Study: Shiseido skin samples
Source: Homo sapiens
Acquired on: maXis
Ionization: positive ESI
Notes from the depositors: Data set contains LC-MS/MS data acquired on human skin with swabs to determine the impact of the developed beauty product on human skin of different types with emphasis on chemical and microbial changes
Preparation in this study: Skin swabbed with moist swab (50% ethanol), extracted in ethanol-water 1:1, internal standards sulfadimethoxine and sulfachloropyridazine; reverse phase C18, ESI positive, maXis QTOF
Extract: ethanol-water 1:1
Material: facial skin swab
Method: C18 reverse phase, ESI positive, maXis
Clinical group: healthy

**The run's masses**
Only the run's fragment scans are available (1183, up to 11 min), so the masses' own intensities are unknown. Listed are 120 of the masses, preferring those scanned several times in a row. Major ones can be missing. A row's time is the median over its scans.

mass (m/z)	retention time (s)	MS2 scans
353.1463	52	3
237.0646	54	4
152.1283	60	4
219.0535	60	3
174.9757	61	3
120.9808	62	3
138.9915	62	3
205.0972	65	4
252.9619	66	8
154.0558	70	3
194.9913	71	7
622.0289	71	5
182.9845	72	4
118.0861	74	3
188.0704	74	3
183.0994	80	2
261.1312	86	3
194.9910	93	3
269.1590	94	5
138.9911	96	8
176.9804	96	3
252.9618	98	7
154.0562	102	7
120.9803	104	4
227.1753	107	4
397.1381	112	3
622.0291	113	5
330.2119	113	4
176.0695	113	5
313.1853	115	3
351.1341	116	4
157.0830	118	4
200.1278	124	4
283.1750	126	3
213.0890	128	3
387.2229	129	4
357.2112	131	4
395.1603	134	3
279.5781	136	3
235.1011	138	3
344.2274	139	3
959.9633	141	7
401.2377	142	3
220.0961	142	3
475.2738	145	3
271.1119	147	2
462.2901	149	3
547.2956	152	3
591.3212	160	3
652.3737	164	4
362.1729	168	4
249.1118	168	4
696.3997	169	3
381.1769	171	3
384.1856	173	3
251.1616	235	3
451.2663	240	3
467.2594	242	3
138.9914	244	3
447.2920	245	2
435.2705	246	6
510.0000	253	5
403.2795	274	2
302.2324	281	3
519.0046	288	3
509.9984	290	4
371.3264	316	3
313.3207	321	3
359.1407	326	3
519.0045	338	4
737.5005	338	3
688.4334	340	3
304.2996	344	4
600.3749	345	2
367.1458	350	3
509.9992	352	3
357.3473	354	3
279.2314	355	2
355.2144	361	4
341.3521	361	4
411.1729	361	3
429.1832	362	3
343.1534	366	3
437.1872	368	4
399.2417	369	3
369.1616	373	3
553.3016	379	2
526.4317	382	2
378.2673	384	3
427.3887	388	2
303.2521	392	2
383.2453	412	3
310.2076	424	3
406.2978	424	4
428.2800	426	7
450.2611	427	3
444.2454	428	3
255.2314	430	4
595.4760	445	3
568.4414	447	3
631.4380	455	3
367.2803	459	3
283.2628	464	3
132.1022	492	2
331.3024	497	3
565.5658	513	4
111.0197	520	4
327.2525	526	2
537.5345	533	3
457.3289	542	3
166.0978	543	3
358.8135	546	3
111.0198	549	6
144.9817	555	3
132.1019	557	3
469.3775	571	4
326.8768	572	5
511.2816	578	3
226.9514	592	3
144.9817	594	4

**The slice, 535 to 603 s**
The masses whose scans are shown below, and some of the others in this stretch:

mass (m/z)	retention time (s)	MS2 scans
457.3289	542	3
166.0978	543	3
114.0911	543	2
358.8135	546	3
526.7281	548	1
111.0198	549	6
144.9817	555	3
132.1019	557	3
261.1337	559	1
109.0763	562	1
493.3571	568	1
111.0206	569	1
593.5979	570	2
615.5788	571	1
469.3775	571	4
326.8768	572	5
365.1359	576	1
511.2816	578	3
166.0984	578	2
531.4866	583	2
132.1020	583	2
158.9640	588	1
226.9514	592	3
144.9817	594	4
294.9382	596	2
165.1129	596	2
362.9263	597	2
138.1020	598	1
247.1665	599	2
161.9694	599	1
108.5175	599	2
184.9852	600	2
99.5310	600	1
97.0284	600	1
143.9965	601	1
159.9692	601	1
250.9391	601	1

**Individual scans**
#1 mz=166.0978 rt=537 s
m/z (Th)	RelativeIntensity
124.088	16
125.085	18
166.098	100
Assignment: Likely formula C8H11N3O ([M+H]+, ion C8H12N3O+). A better scan would help confirm this. (p = 0.87).
Chance of each structure for C8H11N3O [M+H]+:
- N-(4,6-dimethylpyrimidin-2-yl)acetamide, CC(=O)Nc1nc(C)cc(C)n1 31%
- N-(2,4-diaminophenyl)acetamide, CC(=O)Nc1ccc(N)cc1N 4%
- none of these 65%
Peak assignments:
- m/z 124.088 C6H10N3+ (C2H2O lost)
- m/z 166.098 C8H12N3O+ (precursor)

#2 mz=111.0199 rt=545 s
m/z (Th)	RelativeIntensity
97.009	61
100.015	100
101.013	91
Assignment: Tentative composition C2H8O3P+. A better scan would help confirm this.

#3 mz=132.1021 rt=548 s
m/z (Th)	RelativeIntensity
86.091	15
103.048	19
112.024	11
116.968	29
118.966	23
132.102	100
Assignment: Ion formula C6H14NO2+; adduct and structure open.

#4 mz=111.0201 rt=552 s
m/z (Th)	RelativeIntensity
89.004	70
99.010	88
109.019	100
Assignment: Tentative composition C2H8O3P+. A better scan would help confirm this.

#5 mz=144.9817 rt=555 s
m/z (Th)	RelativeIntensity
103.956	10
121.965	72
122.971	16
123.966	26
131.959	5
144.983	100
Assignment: Tentative composition C2H7ClO3P+.

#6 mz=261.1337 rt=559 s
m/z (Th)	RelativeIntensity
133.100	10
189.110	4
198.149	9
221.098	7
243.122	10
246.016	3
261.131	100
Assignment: [M+Na]+ of C10H22O6; best candidate, uncertain: pentaethylene glycol, OCCOCCOCCOCCOCCO. This ion alone may not settle the call. (p = 0.68).
Peak assignments:
- m/z 189.110 C9H17O4+
- m/z 243.122 C10H20NaO5+ (H2O lost)
- m/z 261.131 C10H22NaO6+ (precursor)

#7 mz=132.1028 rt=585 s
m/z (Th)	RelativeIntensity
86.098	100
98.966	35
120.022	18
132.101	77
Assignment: Likely formula C6H13NO2 ([M+H]+, ion C6H14NO2+). (p = 0.90). Likely class: Carboxylic acids and derivatives.
Peak assignments:
- m/z 86.098 C5H12N+ (CH2O2 lost)
- m/z 132.101 C6H14NO2+ (precursor)

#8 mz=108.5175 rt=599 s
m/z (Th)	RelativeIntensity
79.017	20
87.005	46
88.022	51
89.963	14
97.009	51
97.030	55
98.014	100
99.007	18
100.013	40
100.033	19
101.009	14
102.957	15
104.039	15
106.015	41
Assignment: Not annotated.

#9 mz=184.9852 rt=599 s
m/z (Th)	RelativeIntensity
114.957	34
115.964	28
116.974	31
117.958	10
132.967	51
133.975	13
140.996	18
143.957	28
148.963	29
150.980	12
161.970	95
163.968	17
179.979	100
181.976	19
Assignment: Likely inorganic or metal-containing ion. (p = 0.80)

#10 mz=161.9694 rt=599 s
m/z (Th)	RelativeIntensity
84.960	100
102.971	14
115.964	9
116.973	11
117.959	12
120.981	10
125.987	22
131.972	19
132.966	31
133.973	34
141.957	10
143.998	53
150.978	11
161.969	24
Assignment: Likely inorganic or metal-containing ion. (p = 0.80)

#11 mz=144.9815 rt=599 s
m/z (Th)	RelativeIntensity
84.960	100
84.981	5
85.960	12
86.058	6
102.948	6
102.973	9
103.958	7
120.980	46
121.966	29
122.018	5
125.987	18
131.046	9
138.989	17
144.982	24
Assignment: Likely inorganic or metal-containing ion. (p = 0.80)

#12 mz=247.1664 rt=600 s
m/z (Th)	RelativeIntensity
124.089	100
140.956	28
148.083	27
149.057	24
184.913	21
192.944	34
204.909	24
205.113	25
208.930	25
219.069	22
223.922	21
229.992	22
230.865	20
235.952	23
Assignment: Tentative composition C16H23O2+. A better scan would help confirm this. Much of the strong signal is not assigned to this ion.

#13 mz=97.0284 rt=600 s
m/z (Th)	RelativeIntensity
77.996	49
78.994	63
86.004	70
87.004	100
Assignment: Likely formula C5H4O2 ([M+H]+, ion C5H5O2+). Much of the strong signal is not assigned to this ion.

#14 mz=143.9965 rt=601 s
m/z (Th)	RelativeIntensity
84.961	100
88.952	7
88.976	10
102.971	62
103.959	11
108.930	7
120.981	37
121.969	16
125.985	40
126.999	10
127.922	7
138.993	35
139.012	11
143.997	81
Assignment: Likely inorganic or metal-containing ion. (p = 0.80)

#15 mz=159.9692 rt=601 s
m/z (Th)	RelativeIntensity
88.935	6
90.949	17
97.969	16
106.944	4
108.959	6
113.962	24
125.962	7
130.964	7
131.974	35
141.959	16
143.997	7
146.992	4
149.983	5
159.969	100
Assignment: Likely inorganic or metal-containing ion. A better scan would help confirm this. (p = 0.78)

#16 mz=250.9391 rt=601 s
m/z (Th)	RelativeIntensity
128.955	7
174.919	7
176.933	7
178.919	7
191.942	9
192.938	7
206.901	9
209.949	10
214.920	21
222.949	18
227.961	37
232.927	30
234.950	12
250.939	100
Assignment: Tentative composition C4H5NaO7PS+. A better scan would help confirm this.

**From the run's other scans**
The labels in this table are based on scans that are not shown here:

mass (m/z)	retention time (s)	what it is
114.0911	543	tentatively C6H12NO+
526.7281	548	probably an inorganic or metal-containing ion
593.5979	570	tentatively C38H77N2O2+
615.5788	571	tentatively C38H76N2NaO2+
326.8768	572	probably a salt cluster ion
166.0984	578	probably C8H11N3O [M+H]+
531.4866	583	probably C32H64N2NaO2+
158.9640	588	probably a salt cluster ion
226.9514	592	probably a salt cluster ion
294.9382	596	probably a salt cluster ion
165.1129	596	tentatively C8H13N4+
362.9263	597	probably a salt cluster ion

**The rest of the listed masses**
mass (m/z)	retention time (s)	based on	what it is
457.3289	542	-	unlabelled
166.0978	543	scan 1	probably C8H11N3O [M+H]+
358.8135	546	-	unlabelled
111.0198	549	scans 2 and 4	tentatively C2H8O3P+
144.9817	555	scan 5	tentatively C2H7ClO3P+
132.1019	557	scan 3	probably C6H14NO2+
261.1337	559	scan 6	tentatively pentaethylene glycol, C10H22O6 [M+Na]+, usually a lab contaminant
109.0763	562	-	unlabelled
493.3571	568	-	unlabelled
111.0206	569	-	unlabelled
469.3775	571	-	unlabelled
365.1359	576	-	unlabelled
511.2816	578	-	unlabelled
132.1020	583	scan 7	probably C6H13NO2 [M+H]+
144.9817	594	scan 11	probably an inorganic or metal-containing ion
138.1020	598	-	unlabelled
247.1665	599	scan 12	tentatively C16H23O2+ (the spectrum may be mixed)
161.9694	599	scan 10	probably an inorganic or metal-containing ion
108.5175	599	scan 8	unlabelled
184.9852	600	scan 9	probably an inorganic or metal-containing ion
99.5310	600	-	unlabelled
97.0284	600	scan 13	probably C5H4O2 [M+H]+ (the spectrum may be mixed)
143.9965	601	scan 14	probably an inorganic or metal-containing ion
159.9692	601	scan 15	probably an inorganic or metal-containing ion
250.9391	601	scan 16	tentatively C4H5NaO7PS+